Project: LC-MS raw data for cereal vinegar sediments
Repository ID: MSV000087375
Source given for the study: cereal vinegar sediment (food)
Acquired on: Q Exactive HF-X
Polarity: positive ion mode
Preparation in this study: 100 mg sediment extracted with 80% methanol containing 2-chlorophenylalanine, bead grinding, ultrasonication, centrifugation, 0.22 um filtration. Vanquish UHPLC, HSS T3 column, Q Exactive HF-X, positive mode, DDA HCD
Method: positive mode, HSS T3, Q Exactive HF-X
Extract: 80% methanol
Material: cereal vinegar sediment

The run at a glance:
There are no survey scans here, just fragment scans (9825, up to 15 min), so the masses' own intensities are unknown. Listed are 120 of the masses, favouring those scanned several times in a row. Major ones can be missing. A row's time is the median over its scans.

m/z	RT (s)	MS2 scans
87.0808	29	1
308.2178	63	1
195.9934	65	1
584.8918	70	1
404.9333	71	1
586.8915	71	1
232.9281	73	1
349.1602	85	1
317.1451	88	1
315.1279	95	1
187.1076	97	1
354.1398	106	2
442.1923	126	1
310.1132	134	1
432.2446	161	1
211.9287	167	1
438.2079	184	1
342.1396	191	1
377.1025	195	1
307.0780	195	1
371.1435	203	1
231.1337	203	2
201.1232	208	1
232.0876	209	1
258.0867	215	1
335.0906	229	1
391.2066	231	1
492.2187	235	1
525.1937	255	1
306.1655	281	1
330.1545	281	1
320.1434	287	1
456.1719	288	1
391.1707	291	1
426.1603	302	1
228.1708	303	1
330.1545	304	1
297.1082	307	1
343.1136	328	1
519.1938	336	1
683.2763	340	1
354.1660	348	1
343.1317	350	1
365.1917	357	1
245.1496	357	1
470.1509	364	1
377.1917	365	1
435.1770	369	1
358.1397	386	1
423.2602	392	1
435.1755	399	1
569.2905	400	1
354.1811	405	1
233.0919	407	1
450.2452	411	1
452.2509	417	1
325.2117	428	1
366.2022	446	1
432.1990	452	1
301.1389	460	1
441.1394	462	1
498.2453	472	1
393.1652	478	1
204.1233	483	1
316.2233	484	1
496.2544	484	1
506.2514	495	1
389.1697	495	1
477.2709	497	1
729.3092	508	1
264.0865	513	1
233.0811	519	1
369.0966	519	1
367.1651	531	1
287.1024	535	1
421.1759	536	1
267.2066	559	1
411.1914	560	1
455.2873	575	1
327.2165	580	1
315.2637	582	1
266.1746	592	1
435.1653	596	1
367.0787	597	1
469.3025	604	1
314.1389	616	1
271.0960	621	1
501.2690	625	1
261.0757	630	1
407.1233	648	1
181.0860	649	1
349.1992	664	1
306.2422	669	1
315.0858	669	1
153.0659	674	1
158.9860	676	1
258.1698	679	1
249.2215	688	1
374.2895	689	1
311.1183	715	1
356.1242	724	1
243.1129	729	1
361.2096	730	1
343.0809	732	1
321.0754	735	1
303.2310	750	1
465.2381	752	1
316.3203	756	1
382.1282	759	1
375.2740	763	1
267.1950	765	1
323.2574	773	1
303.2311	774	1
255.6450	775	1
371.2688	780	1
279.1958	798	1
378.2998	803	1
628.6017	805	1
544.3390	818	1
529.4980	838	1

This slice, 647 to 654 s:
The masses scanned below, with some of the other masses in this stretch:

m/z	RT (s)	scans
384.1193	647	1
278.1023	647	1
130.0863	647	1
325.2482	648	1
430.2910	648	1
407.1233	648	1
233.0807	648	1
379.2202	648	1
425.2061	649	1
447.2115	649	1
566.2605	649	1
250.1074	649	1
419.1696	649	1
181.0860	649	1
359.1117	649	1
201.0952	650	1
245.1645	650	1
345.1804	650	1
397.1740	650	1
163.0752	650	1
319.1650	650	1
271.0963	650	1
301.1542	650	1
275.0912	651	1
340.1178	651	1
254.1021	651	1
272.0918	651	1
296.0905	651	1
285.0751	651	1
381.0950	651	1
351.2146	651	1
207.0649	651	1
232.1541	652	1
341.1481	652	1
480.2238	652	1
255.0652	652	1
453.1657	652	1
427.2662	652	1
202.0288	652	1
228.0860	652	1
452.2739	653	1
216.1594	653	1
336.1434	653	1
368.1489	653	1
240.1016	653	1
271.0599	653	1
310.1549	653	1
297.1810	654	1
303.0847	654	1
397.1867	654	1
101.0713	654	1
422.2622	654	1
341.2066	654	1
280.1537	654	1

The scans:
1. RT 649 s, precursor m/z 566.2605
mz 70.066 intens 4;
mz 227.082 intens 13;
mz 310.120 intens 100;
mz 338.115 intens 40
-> Likely formula C29H35N5O7 ([M+H]+, ion C29H36N5O7+). Class: Carboxylic acids and derivatives.
Peaks: 227.082 C13H11N2O2+ | 310.120 C17H16N3O3+ | 338.115 C18H16N3O4+
Chance of each structure for C29H35N5O7 [M+H]+: Cc1nc(C(=O)NC(CCC(=O)O)C(=O)NC(CC(C)C)C(=O)N2CCCC2C(=O)O)cc2c1[nH]c1ccccc12 (in silico) 0.07 | CCC(C)C(NC(=O)C(CCC(=O)O)NC(=O)c1cc2c([nH]c3ccccc32)c(C)n1)C(=O)N1CCCC1C(=O)O (in silico) 0.07 | not listed 0.86

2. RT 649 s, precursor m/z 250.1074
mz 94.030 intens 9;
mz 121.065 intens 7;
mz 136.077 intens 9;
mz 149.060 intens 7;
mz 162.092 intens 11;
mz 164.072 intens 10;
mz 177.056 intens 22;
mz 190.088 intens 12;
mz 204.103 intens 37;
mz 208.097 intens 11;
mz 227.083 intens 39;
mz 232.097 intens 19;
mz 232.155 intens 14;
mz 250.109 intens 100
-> Composition C13H16NO4+; not identified further.
Peaks: 94.030 C5H4NO+ | 121.065 C8H9O+ | 136.077 C8H10NO+ | 149.060 C9H9O2+ | 162.092 C10H12NO+ (C3H4O3 lost) | 164.072 C9H10NO2+ (C4H6O2 lost) | 177.056 C10H9O3+ (C3H7NO lost) | 190.088 C11H12NO2+ (C2H4O2 lost) | 204.103 C12H14NO2+ (CH2O2 lost) | 208.097 C11H14NO3+ (C2H2O lost) | 232.097 C13H14NO3+ (H2O lost) | 250.109 C13H16NO4+ (precursor)

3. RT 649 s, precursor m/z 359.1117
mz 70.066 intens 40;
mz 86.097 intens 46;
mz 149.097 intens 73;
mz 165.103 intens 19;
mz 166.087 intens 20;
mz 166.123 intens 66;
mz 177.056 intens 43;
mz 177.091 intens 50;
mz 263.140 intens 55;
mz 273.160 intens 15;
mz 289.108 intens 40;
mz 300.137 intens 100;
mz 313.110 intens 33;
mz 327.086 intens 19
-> Neutral losses: CH4O to 327.086. Low-mass fragments fit 166.123 C10H16NO+, 165.103 C9H13N2O+, 149.097 C10H13O+, 86.097 C5H12N+, 70.066 C4H8N+. Often a marker: 86.097 (leucine or isoleucine immonium), 70.066 (proline immonium); isomers are possible. No confident formula. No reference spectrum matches.

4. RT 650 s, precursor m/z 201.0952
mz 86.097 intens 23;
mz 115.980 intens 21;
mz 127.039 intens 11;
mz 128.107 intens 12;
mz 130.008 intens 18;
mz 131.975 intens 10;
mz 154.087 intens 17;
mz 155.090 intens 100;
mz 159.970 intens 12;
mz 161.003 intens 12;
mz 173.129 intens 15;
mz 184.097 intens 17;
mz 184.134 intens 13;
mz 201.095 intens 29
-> Tentative composition C9H14NO4+. The selected precursor is its M+1 isotope peak.

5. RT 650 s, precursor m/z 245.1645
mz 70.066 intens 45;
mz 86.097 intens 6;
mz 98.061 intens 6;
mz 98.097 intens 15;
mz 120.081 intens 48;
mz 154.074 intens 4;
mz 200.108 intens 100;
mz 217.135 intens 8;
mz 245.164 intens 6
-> Tentative composition C15H21N2O+.
Peaks: 70.066 C4H8N+ | 86.097 C5H12N+ | 98.061 C5H8NO+ | 98.097 C6H12N+ | 120.081 C8H10N+ | 200.108 C13H14NO+ (C2H7N lost) | 217.135 C13H17N2O+ (C2H4 lost) | 245.164 C15H21N2O+ (precursor)

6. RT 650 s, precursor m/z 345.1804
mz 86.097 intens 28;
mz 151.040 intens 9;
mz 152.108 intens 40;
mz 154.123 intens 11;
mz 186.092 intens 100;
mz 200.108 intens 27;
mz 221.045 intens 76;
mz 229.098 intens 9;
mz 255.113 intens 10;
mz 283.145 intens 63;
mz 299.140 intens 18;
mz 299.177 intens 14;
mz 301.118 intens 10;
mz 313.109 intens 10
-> Likely formula C19H24N2O4 ([M+H]+, ion C19H25N2O4+).
Peaks: 86.097 C5H12N+ | 151.040 C8H7O3+ | 152.108 C9H14NO+ | 154.123 C9H16NO+ | 186.092 C12H12NO+ | 200.108 C13H14NO+ | 229.098 C13H13N2O2+ | 255.113 C15H15N2O2+ (C4H10O2 lost) | 283.145 C17H19N2O2+ (C2H6O2 lost) | 299.140 C17H19N2O3+ (C2H6O lost) | 299.177 C18H23N2O2+ (CH2O2 lost)

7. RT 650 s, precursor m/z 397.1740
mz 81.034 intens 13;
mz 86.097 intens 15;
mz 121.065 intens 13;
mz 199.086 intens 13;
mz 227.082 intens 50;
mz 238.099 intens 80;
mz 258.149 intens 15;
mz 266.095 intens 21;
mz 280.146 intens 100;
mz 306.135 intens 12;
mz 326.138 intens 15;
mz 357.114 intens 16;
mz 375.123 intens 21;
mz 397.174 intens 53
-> Low-mass fragments fit 86.097 C5H12N+, 81.034 C5H5O+. No confident formula. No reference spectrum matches.

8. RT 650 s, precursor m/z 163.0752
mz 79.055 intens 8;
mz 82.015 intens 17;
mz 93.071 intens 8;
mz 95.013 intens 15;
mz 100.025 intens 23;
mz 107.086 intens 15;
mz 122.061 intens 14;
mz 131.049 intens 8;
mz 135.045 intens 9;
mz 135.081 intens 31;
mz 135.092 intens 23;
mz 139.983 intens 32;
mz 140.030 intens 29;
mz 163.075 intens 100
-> Composition C10H11O2+; not identified further.

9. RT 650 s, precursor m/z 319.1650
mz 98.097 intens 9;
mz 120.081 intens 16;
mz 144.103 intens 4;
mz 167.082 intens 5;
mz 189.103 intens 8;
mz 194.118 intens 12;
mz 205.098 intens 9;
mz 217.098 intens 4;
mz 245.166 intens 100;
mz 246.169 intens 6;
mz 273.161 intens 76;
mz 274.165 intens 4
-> Composition C17H23N2O4+; not identified further. Class: Carboxylic acids and derivatives.
Peaks: 98.097 C6H12N+ | 120.081 C8H10N+ | 144.103 C7H14NO2+ | 167.082 C8H11N2O2+ | 189.103 C11H13N2O+ | 194.118 C11H16NO2+ | 205.098 C11H13N2O2+ | 245.166 C15H21N2O+ (C2H2O3 lost) | 273.161 C16H21N2O2+ (CH2O2 lost)

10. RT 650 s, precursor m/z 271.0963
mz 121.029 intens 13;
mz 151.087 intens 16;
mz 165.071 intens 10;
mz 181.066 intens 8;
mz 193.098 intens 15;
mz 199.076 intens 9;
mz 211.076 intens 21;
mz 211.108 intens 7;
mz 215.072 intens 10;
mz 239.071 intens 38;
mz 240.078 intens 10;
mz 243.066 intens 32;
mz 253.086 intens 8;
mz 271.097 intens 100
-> Composition C16H15O4+; not identified further.
Peaks: 121.029 C7H5O2+ | 165.071 C13H9+ | 181.066 C13H9O+ (C3H6O3 lost) | 199.076 C13H11O2+ (C3H4O2 lost) | 211.076 C14H11O2+ (C2H4O2 lost) | 215.072 C13H11O3+ (C3H4O lost) | 239.071 C15H11O3+ (CH4O lost) | 240.078 C15H12O3+• | 243.066 C14H11O4+ (C2H4 lost) | 253.086 C16H13O3+ (H2O lost) | 271.097 C16H15O4+ (precursor)

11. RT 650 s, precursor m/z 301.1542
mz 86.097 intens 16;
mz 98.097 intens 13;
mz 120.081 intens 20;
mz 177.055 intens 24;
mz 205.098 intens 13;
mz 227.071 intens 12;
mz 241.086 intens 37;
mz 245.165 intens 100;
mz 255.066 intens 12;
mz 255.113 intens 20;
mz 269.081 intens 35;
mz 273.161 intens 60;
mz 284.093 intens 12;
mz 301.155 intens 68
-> Tentative composition C17H21N2O3+.
Peaks: 86.097 C5H12N+ | 98.097 C6H12N+ | 120.081 C8H10N+ | 177.055 C10H9O3+ | 205.098 C11H13N2O2+ (C6H8O lost) | 227.071 C14H11O3+ (C3H10N2 lost) | 245.165 C15H21N2O+ (C2O2 lost) | 273.161 C16H21N2O2+ (CO lost) | 301.155 C17H21N2O3+ (precursor)

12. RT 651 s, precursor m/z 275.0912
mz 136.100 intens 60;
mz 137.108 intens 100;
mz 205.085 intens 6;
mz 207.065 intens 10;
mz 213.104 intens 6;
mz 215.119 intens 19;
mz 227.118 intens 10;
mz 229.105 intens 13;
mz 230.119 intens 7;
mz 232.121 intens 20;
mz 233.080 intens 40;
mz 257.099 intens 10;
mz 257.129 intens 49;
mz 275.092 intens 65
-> Composition C15H15O5+; not identified further. Another ion of the same compound would help confirm this.

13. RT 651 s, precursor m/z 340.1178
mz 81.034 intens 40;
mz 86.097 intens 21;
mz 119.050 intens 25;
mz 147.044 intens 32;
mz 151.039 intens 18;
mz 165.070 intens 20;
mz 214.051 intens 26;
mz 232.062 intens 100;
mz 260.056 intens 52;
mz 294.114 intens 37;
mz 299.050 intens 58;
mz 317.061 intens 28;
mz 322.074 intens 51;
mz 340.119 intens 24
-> Likely formula C19H17NO5 ([M+H]+, ion C19H18NO5+).
Peaks: 81.034 C5H5O+ | 119.050 C8H7O+ | 147.044 C9H7O2+ | 151.039 C8H7O3+ | 165.070 C13H9+ | 214.051 C12H8NO3+ | 232.062 C12H10NO4+ | 260.056 C13H10NO5+ (C6H8 lost) | 294.114 C18H16NO3+ (CH2O2 lost) | 340.119 C19H18NO5+ (precursor)

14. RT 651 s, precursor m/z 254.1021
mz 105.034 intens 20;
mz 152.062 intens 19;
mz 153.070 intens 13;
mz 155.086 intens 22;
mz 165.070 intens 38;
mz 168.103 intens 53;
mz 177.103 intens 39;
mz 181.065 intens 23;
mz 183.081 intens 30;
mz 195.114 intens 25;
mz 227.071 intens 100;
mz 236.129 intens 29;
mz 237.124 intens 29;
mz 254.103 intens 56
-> Tentative composition C12H16NO5+. Much of the strong signal is not assigned to this ion.

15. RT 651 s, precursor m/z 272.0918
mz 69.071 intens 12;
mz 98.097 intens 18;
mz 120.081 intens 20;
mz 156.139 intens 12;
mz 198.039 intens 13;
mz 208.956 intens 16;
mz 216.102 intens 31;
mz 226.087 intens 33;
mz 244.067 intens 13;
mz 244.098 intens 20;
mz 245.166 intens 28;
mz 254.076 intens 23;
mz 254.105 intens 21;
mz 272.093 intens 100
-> Composition C15H14NO4+; not identified further.

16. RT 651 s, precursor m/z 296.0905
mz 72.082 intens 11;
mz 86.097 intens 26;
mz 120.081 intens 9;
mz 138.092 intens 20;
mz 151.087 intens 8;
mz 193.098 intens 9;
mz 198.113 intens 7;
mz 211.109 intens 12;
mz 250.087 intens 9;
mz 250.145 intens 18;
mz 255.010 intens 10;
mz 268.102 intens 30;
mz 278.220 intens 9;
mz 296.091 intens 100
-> Composition C15H15NNaO4+; not identified further. Another ion of the same compound would help confirm this.

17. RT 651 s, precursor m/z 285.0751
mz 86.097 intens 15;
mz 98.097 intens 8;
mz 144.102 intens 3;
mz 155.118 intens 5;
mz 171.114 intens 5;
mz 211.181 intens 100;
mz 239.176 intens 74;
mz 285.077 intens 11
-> Low-mass fragments fit 98.097 C6H12N+, 86.097 C5H12N+. Often a marker: 86.097 (leucine or isoleucine immonium); isomers are possible. No confident formula. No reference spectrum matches.

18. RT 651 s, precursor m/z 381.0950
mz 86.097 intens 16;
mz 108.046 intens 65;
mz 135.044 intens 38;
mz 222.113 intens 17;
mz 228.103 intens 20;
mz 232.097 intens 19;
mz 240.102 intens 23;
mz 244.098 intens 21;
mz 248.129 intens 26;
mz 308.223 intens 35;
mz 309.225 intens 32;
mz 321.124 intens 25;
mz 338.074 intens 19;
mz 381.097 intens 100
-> Low-mass fragments fit 108.046 C6H6NO+, 86.097 C5H12N+. Often a marker: 86.097 (leucine or isoleucine immonium); isomers are possible. No confident formula. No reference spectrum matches.

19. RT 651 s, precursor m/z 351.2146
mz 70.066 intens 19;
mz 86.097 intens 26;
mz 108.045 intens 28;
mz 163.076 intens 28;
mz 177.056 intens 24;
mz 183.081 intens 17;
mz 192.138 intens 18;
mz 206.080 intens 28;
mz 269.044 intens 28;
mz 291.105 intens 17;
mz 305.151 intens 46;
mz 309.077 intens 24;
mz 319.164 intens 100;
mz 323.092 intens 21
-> Low-mass fragments fit 108.045 C6H6NO+, 86.097 C5H12N+, 70.066 C4H8N+. Often a marker: 86.097 (leucine or isoleucine immonium), 70.066 (proline immonium); isomers are possible. No confident formula. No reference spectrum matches.

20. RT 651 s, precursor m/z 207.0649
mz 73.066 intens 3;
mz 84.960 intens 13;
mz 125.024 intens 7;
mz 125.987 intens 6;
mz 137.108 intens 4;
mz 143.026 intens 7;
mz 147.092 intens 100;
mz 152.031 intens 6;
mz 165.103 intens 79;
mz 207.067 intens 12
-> Tentative composition C11H11O4+. The call may need more than this one scan.

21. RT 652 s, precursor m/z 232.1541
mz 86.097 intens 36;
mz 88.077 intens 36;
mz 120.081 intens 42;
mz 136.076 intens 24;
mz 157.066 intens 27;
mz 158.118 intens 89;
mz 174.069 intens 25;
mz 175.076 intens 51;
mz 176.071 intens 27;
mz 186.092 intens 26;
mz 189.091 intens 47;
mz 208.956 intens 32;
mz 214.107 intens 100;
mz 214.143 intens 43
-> Tentative composition C11H22NO4+. The call may need more than this one scan.

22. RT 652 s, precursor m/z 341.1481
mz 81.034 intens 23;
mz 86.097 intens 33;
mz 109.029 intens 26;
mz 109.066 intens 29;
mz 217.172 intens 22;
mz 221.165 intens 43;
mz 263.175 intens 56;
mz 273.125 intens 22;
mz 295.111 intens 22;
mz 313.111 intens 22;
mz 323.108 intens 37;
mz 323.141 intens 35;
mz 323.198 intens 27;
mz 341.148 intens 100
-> Likely formula C17H22N2O4 ([M+Na]+, ion C17H22N2NaO4+). Another ion of the same compound would help confirm this.
Peaks: 81.034 C5H5O+ | 86.097 C5H12N+ | 109.029 C6H5O2+ | 109.066 C7H9O+ | 217.172 C14H21N2+ | 221.165 C13H21N2O+ | 273.125 C15H17N2O3+ (C2H5NaO lost) | 341.148 C17H22N2NaO4+ (precursor)

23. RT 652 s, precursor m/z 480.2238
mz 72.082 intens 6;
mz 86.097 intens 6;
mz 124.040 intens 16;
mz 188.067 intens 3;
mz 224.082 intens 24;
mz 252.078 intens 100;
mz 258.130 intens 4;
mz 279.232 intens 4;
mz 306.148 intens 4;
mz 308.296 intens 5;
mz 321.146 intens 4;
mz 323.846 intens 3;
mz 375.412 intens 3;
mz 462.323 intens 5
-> Low-mass fragments fit 124.040 C6H6NO2+, 86.097 C5H12N+, 72.082 C4H10N+. No confident formula. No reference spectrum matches.

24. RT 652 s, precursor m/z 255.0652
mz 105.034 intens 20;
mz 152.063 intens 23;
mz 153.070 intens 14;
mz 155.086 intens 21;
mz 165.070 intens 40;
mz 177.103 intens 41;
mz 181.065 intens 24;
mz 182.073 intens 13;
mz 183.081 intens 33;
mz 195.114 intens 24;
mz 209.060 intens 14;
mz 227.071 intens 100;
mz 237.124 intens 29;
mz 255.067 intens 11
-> Likely formula C15H10O4 ([M+H]+, ion C15H11O4+).
Peaks: 105.034 C7H5O+ | 152.063 C12H8+• | 153.070 C12H9+ | 155.086 C12H11+ (C3O4 lost) | 165.070 C13H9+ (C2H2O4 lost) | 181.065 C13H9O+ (C2H2O3 lost) | 182.073 C13H10O+• | 183.081 C13H11O+ (C2O3 lost) | 209.060 C14H9O2+ (CH2O2 lost) | 227.071 C14H11O3+ (CO lost) | 255.067 C15H11O4+ (precursor)

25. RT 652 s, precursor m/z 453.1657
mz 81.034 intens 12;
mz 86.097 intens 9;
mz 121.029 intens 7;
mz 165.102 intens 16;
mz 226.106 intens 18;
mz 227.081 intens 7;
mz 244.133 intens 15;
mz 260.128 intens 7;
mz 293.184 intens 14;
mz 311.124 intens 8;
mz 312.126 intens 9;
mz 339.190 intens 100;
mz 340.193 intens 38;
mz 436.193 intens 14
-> Low-mass fragments fit 86.097 C5H12N+, 81.034 C5H5O+. No confident formula. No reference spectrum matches.

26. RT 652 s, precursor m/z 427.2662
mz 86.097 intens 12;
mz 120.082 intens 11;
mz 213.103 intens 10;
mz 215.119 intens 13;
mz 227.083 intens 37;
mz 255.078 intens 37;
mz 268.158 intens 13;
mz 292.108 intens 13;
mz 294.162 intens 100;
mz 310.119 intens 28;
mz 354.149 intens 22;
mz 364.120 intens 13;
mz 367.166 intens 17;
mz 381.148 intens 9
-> Low-mass fragments fit 120.082 C8H10N+, 86.097 C5H12N+. No confident formula. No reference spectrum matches.

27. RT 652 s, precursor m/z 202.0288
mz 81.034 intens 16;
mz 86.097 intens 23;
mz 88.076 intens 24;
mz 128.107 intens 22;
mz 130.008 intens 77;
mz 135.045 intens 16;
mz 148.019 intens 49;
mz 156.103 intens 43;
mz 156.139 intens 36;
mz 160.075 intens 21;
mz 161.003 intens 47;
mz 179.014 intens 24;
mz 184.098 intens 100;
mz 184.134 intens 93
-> Low-mass fragments fit 81.034 C5H5O+. No confident formula. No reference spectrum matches.

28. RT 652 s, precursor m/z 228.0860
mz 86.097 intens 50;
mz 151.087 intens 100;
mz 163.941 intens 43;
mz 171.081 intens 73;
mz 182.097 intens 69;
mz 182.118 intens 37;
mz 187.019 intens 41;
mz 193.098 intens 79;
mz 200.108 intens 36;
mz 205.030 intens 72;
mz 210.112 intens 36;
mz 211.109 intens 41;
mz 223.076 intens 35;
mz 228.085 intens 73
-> Low-mass fragments fit 151.087 C8H11N2O+, 86.097 C5H12N+. Often a marker: 86.097 (leucine or isoleucine immonium); isomers are possible. No confident formula. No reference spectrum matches.

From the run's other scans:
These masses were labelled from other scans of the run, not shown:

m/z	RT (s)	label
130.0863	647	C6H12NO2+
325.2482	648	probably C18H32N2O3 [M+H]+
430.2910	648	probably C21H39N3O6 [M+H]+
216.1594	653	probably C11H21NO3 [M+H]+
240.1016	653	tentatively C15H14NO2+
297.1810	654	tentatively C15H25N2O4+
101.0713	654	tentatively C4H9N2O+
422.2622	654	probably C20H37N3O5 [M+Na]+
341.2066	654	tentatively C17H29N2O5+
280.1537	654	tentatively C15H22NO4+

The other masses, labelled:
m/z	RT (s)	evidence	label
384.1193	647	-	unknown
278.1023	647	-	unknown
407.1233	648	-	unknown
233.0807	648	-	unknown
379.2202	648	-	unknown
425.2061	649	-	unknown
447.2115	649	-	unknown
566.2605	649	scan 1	probably C29H35N5O7 [M+H]+
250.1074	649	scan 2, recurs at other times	C13H16NO4+ (perhaps background, or a peak's tail)
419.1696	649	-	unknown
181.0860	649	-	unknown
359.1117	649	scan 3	unknown
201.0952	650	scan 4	perhaps an isotope peak of C9H14NO4+
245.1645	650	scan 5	tentatively C15H21N2O+
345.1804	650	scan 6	probably C19H24N2O4 [M+H]+
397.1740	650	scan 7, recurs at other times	unknown (perhaps background, or a peak's tail)
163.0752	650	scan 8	probably C10H11O2+
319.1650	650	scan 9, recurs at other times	C17H23N2O4+ (perhaps background, or a peak's tail)
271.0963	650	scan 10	C16H15O4+
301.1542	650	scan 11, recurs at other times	tentatively C17H21N2O3+ (perhaps background, or a peak's tail)
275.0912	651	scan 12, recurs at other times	probably C15H15O5+ (perhaps background, or a peak's tail)
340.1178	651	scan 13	probably C19H17NO5 [M+H]+
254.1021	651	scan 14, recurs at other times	tentatively C12H16NO5+ (the spectrum may be mixed) (perhaps background, or a peak's tail)
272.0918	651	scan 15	probably C15H14NO4+
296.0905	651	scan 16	probably C15H15NNaO4+
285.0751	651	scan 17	unknown
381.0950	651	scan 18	unknown
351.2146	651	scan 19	unknown
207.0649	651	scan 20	tentatively C11H11O4+
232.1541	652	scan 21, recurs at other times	tentatively C11H22NO4+ (perhaps background, or a peak's tail)
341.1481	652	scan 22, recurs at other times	probably C17H22N2O4 [M+Na]+ (perhaps background, or a peak's tail)
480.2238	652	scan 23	unknown
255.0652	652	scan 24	probably C15H10O4 [M+H]+
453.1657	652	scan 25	unknown
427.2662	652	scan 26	unknown
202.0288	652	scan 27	unknown
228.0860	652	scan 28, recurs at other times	unknown (perhaps background, or a peak's tail)
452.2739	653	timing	probably [M+Na]+ of the molecule that gives 430.2910 (C21H39N3O6)
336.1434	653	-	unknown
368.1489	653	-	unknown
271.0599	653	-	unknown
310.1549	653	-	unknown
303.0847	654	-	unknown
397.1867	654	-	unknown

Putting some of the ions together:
- At 648 s, 2 masses probably come from one molecule, C21H39N3O6: 430.2910 [M+H]+ and 452.2739 [M+Na]+.